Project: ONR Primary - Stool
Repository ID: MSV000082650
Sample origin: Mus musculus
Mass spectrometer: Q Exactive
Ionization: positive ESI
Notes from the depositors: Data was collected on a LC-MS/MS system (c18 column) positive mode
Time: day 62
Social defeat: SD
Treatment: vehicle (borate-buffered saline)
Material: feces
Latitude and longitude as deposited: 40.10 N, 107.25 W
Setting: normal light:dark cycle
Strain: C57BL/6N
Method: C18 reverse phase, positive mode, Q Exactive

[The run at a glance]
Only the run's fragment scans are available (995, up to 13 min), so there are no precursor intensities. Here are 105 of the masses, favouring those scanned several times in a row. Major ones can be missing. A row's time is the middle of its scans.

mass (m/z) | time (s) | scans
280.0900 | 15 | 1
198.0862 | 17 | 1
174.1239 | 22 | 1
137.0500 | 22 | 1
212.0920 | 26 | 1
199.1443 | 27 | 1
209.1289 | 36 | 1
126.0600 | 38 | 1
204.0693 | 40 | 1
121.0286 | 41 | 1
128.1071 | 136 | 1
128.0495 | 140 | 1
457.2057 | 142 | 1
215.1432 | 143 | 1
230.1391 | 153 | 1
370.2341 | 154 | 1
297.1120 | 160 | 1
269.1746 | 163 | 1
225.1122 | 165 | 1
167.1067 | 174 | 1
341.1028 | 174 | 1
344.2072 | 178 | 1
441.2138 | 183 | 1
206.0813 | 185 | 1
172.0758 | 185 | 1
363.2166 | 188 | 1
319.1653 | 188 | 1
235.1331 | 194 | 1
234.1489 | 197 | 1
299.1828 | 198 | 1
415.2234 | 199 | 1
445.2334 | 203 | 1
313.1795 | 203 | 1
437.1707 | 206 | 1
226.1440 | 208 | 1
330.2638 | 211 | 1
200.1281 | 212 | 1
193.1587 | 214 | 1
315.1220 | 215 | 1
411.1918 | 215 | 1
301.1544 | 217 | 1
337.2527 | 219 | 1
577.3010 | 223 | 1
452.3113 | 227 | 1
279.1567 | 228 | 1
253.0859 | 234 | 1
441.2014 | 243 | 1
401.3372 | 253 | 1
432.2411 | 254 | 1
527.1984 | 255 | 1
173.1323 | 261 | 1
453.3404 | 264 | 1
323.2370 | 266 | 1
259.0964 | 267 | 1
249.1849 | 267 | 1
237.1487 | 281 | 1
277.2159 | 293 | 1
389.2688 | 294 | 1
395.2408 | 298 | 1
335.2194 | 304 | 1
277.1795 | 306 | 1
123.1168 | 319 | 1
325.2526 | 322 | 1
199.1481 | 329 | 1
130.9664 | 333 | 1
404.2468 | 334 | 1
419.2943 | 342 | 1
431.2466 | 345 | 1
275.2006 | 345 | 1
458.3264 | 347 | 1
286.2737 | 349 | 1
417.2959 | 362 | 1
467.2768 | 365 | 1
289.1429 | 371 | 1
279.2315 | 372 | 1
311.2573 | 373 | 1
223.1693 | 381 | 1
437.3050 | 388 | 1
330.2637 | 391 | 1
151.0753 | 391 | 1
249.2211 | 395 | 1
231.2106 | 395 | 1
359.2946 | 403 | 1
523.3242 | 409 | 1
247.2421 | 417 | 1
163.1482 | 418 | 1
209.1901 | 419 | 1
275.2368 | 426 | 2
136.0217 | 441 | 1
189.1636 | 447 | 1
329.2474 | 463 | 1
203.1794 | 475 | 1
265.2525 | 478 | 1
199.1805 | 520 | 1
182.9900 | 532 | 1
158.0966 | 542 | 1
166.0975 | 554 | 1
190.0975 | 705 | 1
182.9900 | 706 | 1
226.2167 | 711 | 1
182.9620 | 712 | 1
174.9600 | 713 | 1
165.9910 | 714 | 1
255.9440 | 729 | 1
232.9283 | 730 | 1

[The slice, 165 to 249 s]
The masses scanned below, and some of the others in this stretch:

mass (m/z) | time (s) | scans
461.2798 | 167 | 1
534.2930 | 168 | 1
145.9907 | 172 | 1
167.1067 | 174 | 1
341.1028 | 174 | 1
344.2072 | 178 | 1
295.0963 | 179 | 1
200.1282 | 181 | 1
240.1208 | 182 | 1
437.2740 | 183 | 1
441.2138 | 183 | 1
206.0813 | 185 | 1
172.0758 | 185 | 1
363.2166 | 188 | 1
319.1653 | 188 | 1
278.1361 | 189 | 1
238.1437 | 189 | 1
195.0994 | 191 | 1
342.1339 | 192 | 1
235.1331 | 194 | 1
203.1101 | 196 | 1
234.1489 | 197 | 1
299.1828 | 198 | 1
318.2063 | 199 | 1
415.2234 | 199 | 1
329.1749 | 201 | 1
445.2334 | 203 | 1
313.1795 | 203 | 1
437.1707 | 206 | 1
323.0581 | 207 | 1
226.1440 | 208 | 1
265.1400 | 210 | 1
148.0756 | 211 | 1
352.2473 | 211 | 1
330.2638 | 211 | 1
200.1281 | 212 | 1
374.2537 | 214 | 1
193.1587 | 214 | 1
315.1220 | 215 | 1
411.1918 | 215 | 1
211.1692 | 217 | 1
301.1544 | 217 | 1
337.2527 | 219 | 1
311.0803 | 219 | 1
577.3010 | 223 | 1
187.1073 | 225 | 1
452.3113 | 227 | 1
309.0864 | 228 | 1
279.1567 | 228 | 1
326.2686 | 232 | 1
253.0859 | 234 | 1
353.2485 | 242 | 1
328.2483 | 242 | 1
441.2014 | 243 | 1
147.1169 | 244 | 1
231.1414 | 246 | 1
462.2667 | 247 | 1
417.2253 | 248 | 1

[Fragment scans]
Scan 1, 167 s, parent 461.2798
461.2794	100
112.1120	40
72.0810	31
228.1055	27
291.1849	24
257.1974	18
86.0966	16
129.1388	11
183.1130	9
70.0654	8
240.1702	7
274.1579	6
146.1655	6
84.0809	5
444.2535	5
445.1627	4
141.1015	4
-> Neutral losses: NH3 to 444.2535. Tentative formulas, best first: C21H41N4O5S+ 0.71. If right, neutral C21H40N4O5S, [M+H]+. Under C21H41N4O5S+: assigned product ions: 444.2535 C21H38N3O5S+, 291.1849 C12H27N4O2S+, 274.1579 C12H24N3O2S+, 257.1974 C12H25N4O2+, 240.1702 C12H22N3O2+, 228.1055 C11H18NO2S+, 183.1130 C9H15N2O2+, 146.1655 C7H20N3+, 141.1015 C7H13N2O+, 129.1388 C7H17N2+, 112.1120 C7H14N+, 86.0966 C5H12N+, 84.0809 C5H10N+, 72.0810 C4H10N+, 70.0654 C4H8N+.

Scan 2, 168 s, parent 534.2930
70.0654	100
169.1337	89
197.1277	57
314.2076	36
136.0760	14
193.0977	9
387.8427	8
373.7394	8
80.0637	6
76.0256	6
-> Likely formula C26H39N5O7 ([M+H]+, ion C26H40N5O7+).
Candidates for C26H39N5O7 [M+H]+, with the chance of each:
- CC(C)C(NC(=O)C(NC(=O)C1CCCN1C(=O)C(Cc1ccc(O)cc1)NC(=O)CN)C(C)C)C(=O)O (in silico): 0.19
- something else: 0.81
Assigned peaks:
- 70.0654 C4H8N+
- 136.0760 C8H10NO+
- 169.1337 C9H17N2O+
- 193.0977 C10H13N2O2+
- 314.2076 C15H28N3O4+

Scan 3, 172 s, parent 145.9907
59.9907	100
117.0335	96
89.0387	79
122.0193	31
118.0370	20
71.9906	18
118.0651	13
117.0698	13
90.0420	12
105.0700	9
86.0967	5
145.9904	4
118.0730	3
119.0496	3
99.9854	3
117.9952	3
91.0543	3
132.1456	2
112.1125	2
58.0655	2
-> Tentative composition C4H4NO3S+. Some main peaks are unassigned, so the spectrum may be mixed.

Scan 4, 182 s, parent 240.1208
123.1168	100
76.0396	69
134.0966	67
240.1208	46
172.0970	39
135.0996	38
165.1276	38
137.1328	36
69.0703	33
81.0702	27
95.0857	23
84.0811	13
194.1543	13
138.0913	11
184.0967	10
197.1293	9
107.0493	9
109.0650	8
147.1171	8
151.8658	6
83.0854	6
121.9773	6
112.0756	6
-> By mass alone: 172.0970 C8H14NO3+, 112.0756 C6H10NO+, 95.0857 C7H11+, 84.0811 C5H10N+, 83.0854 C6H11+, 81.0702 C6H9+, 76.0396 C2H6NO2+, 69.0703 C5H9+.

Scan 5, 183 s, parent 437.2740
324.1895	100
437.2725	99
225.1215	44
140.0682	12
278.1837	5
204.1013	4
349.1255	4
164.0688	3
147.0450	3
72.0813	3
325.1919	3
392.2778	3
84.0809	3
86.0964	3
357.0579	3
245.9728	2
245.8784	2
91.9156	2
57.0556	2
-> Likely formula C20H38N4O5 ([M+Na]+, ion C20H38N4NaO5+). Likely class: Polypeptides.
Assigned peaks:
- 140.0682 C5H11NNaO2+
- 225.1215 C9H18N2NaO3+
- 278.1837 C13H25N3NaO2+
- 324.1895 C14H27N3NaO4+
- 437.2725 C20H38N4NaO5+ precursor

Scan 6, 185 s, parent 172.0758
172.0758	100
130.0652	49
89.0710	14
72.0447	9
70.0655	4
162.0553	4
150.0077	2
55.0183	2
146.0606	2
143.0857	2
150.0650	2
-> Composition C11H10NO+; not identified further.
Assigned peaks:
- 72.0447 C3H6NO+
- 130.0652 C9H8N+
- 172.0758 C11H10NO+ precursor

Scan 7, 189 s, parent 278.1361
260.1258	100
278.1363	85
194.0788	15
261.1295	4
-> Composition C13H21NNaO4+; not identified further.
Assigned peaks:
- 194.0788 C8H13NNaO3+
- 260.1258 C13H19NNaO3+
- 278.1363 C13H21NNaO4+ precursor

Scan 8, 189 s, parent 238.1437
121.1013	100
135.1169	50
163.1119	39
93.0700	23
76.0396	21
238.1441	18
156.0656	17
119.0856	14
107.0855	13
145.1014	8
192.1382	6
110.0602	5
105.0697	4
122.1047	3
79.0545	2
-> Composition C13H20NO3+; not identified further. Likely class: Carboxylic acids and derivatives.
Assigned peaks:
- 76.0396 C2H6NO2+
- 93.0700 C7H9+
- 105.0697 C8H9+
- 107.0855 C8H11+
- 110.0602 C6H8NO+
- 119.0856 C9H11+
- 121.1013 C9H13+
- 135.1169 C10H15+
- 145.1014 C11H13+
- 156.0656 C7H10NO3+
- 163.1119 C11H15O+
- 192.1382 C12H18NO+
- 238.1441 C13H20NO3+ precursor

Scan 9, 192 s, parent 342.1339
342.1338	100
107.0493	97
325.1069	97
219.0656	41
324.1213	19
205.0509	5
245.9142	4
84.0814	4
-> Composition C19H20NO5+; not identified further.
Assigned peaks:
- 107.0493 C7H7O+
- 219.0656 C12H11O4+
- 325.1069 C19H17O5+
- 342.1338 C19H20NO5+ precursor

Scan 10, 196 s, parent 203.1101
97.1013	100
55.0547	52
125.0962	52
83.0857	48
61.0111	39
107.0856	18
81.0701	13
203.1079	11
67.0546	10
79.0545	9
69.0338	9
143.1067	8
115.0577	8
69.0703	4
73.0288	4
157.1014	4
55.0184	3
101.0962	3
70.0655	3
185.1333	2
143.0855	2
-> Composition C10H19O2S+; not identified further.
Assigned peaks:
- 55.0547 C4H7+
- 61.0111 C2H5S+
- 67.0546 C5H7+
- 69.0338 C4H5O+
- 69.0703 C5H9+
- 73.0288 C3H5O2+
- 79.0545 C6H7+
- 81.0701 C6H9+
- 83.0857 C6H11+
- 97.1013 C7H13+
- 107.0856 C8H11+
- 115.0577 C6H11S+
- 125.0962 C8H13O+
- 143.1067 C8H15O2+
- 203.1079 C10H19O2S+ precursor

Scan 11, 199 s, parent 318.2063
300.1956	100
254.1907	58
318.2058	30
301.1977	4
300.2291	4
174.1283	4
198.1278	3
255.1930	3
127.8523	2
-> Composition C19H28NO3+; not identified further.
Assigned peaks:
- 254.1907 C18H24N+
- 300.1956 C19H26NO2+
- 318.2058 C19H28NO3+ precursor

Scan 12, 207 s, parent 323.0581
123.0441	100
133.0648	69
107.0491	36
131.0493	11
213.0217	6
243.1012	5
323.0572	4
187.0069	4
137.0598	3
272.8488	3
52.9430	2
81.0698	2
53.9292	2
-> Likely formula C15H14O6S ([M+H]+, ion C15H15O6S+).
Candidates for C15H14O6S [M+H]+, with the chance of each:
- O=S(=O)(O)Oc1ccc(C2COc3cc(O)ccc3C2)cc1: 0.31
- something else: 0.69
Assigned peaks:
- 107.0491 C7H7O+
- 123.0441 C7H7O2+
- 131.0493 C9H7O+
- 133.0648 C9H9O+
- 187.0069 C7H7O4S+
- 213.0217 C9H9O4S+
- 243.1012 C15H15O3+
- 323.0572 C15H15O6S+ precursor

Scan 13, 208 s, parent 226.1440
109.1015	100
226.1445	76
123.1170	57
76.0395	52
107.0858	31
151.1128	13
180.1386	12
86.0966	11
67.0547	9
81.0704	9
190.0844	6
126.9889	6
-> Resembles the [M+H]+ spectrum of *N=CC(=O)O with * = one 8:1 acyl chain (m/z 198.1125); the precursor differs by +C2H4. Ion C12H20NO3+, neutral C12H19NO3. The formula is firmer than the structure.
Assigned peaks:
- 67.0547 C5H7+
- 76.0395 C2H6NO2+
- 81.0704 C6H9+
- 107.0858 C8H11+
- 109.1015 C8H13+
- 123.1170 C9H15+
- 151.1128 C10H15O+
- 180.1386 C11H18NO+
- 226.1445 C12H20NO3+ precursor

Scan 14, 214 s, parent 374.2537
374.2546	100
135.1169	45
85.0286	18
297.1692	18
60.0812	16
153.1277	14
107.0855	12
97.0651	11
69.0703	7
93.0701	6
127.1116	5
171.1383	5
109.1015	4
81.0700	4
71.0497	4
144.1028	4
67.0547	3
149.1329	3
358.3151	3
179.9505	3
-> Likely formula C19H35NO6 ([M+H]+, ion C19H36NO6+). Likely class: Fatty Acyls.
Assigned peaks:
- 60.0812 C3H10N+
- 67.0547 C5H7+
- 69.0703 C5H9+
- 71.0497 C4H7O+
- 81.0700 C6H9+
- 85.0286 C4H5O2+
- 93.0701 C7H9+
- 97.0651 C6H9O+
- 107.0855 C8H11+
- 109.1015 C8H13+
- 127.1116 C8H15O+
- 135.1169 C10H15+
- 144.1028 C7H14NO2+
- 149.1329 C11H17+
- 153.1277 C10H17O+
- 171.1383 C10H19O2+
- 297.1692 C16H25O5+
- 374.2546 C19H36NO6+ precursor

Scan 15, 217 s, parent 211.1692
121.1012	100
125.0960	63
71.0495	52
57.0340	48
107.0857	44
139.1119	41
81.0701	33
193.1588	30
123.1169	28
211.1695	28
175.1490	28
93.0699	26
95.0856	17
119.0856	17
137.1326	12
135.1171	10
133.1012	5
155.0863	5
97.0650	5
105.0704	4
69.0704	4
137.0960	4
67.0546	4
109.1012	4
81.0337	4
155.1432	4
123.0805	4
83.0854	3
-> Likely formula C13H22O2 ([M+H]+, ion C13H23O2+).
Assigned peaks:
- 57.0340 C3H5O+
- 67.0546 C5H7+
- 69.0704 C5H9+
- 71.0495 C4H7O+
- 81.0701 C6H9+
- 93.0699 C7H9+
- 95.0856 C7H11+
- 97.0650 C6H9O+
- 105.0704 C8H9+
- 107.0857 C8H11+
- 121.1012 C9H13+
- 123.1169 C9H15+
- 125.0960 C8H13O+
- 133.1012 C10H13+
- 135.1171 C10H15+
- 137.0960 C9H13O+
- 137.1326 C10H17+
- 139.1119 C9H15O+
- 175.1490 C13H19+
- 193.1588 C13H21O+
- 211.1695 C13H23O2+ precursor

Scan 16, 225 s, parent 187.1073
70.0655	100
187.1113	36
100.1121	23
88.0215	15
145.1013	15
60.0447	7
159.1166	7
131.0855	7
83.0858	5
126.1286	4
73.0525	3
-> Likely formula C8H14N2O3 ([M+H]+, ion C8H15N2O3+). Likely class: Carboxylic acids and derivatives.
Candidates for C8H14N2O3 [M+H]+, with the chance of each:
- H-pro-ala-oh, CC(NC(=O)C1CCCN1)C(=O)O: 0.18
- something else: 0.82
Assigned peaks:
- 60.0447 C2H6NO+
- 70.0655 C4H8N+
- 83.0858 C6H11+
- 100.1121 C6H14N+

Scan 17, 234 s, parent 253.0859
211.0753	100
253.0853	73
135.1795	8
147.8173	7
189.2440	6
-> Composition C16H13O3+; not identified further.
Candidates, with the chance of each:
- (9-oxo-10H-anthracen-2-yl) acetate, CC(=O)Oc1ccc2c(c1)C(=O)c1ccccc1C2 as [M+H]+: 0.11
- (4-acetyloxy-3-phenylphenyl) acetate, CC(=O)Oc1ccc(OC(C)=O)c(-c2ccccc2)c1 as [M+H-H2O]+: 0.04
- 1-(7-acetyldibenzofuran-3-yl)ethanone, CC(=O)c1ccc2c(c1)oc1cc(C(C)=O)ccc12 as [M+H]+: 0.04
- something else: 0.81
Assigned peaks:
- 211.0753 C14H11O2+
- 253.0853 C16H13O3+ precursor

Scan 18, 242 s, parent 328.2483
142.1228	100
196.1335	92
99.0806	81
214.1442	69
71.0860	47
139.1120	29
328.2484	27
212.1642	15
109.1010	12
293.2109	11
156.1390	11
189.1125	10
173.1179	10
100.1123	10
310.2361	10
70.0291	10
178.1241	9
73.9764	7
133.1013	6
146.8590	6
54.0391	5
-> Composition C18H34NO4+; not identified further.
Assigned peaks:
- 70.0291 C3H4NO+
- 71.0860 C5H11+
- 99.0806 C6H11O+
- 100.1123 C6H14N+
- 109.1010 C8H13+
- 133.1013 C10H13+
- 139.1120 C9H15O+
- 142.1228 C8H16NO+
- 156.1390 C9H18NO+
- 173.1179 C9H17O3+
- 189.1125 C9H17O4+
- 196.1335 C11H18NO2+
- 212.1642 C12H22NO2+
- 214.1442 C11H20NO3+
- 293.2109 C18H29O3+
- 328.2484 C18H34NO4+ precursor

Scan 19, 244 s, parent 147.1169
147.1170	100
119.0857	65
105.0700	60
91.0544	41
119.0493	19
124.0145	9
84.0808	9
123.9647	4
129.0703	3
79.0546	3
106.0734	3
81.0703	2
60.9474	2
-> Neutral losses: C2H4 to 119.0857, C3H6 to 105.0700, C4H8 to 91.0544. By mass alone: 119.0857 C9H11+, 105.0700 C8H9+, 91.0544 C7H7+.

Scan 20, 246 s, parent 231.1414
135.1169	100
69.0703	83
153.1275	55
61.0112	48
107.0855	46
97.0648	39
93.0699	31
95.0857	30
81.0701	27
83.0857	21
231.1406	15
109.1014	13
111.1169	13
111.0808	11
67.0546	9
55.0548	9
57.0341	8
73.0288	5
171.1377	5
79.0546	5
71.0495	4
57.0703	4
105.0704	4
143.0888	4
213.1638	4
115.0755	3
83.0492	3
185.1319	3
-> Composition C12H23O2S+; not identified further.
Assigned peaks:
- 55.0548 C4H7+
- 57.0341 C3H5O+
- 57.0703 C4H9+
- 61.0112 C2H5S+
- 67.0546 C5H7+
- 69.0703 C5H9+
- 71.0495 C4H7O+
- 73.0288 C3H5O2+
- 79.0546 C6H7+
- 81.0701 C6H9+
- 83.0857 C6H11+
- 93.0699 C7H9+
- 95.0857 C7H11+
- 97.0648 C6H9O+
- 105.0704 C8H9+
- 107.0855 C8H11+
- 109.1014 C8H13+
- 111.0808 C7H11O+
- 111.1169 C8H15+
- 135.1169 C10H15+
- 153.1275 C10H17O+
- 171.1377 C10H19O2+
- 231.1406 C12H23O2S+ precursor

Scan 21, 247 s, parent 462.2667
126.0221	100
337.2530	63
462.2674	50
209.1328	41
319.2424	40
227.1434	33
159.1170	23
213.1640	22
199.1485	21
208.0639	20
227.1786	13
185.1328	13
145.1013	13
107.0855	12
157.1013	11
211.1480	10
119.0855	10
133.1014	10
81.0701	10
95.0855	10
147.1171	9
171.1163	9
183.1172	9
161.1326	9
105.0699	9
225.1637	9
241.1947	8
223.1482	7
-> Tentative composition C26H40NO4S+.
Assigned peaks:
- 81.0701 C6H9+
- 95.0855 C7H11+
- 105.0699 C8H9+
- 107.0855 C8H11+
- 119.0855 C9H11+
- 126.0221 C2H8NO3S+
- 133.1014 C10H13+
- 145.1013 C11H13+
- 147.1171 C11H15+
- 157.1013 C12H13+
- 159.1170 C12H15+
- 161.1326 C12H17+
- 171.1163 C13H15+
- 183.1172 C14H15+
- 185.1328 C14H17+
- 199.1485 C15H19+
- 208.0639 C7H14NO4S+
- 209.1328 C16H17+
- 211.1480 C16H19+
- 213.1640 C16H21+
- 223.1482 C17H19+
- 225.1637 C17H21+
- 227.1434 C16H19O+
- 241.1947 C18H25+
- 319.2424 C24H31+
- 337.2530 C24H33O+
- 462.2674 C26H40NO4S+ precursor

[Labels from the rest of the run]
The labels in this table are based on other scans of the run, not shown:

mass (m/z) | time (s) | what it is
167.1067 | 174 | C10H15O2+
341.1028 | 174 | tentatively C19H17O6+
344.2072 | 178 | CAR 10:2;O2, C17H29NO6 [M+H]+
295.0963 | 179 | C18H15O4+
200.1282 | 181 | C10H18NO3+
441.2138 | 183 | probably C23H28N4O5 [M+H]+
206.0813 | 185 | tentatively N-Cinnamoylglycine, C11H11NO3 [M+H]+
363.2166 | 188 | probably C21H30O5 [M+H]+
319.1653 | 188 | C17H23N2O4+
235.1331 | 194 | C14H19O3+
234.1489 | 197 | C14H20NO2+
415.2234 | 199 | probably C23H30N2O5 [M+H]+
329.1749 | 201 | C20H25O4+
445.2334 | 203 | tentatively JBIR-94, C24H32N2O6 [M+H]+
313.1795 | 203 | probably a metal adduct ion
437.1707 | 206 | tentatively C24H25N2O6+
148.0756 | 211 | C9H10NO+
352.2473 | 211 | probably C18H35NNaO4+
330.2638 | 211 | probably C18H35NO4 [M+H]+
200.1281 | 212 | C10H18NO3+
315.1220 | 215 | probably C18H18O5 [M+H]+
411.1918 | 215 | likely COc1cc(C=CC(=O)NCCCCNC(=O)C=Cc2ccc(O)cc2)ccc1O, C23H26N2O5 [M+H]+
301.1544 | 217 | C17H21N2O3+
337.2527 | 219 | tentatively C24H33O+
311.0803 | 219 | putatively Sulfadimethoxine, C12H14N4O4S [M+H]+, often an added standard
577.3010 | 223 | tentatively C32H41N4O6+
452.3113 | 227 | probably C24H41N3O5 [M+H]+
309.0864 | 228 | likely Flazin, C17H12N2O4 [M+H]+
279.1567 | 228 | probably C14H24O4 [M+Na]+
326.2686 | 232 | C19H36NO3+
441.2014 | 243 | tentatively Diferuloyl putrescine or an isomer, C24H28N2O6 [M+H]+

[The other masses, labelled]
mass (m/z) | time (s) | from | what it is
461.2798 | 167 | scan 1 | no label
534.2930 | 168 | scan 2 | probably C26H39N5O7 [M+H]+
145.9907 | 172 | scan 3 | tentatively C4H4NO3S+ (the spectrum may be mixed)
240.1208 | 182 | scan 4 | no label
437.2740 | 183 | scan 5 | probably C20H38N4O5 [M+Na]+
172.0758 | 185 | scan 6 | C11H10NO+
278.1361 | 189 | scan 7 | C13H21NNaO4+
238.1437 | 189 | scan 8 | C13H20NO3+
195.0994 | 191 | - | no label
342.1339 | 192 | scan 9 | C19H20NO5+
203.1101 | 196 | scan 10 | C10H19O2S+
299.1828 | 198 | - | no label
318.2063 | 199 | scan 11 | C19H28NO3+
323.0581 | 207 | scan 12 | probably C15H14O6S [M+H]+
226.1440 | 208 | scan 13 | probably C12H19NO3 [M+H]+
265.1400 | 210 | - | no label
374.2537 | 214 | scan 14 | probably C19H35NO6 [M+H]+
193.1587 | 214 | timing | probably [M+H-H2O]+ of the molecule that gives 211.1692 (C13H22O2)
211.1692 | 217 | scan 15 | probably C13H22O2 [M+H]+
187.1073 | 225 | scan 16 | probably C8H14N2O3 [M+H]+
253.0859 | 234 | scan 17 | C16H13O3+
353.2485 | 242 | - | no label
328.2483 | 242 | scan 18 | C18H34NO4+
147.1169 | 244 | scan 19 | no label
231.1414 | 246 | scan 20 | C12H23O2S+
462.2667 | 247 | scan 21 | tentatively C26H40NO4S+
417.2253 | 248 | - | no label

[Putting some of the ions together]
- At 217 s, 2 masses probably come from one molecule, C13H22O2: 211.1692 [M+H]+ and 193.1587 [M+H-H2O]+.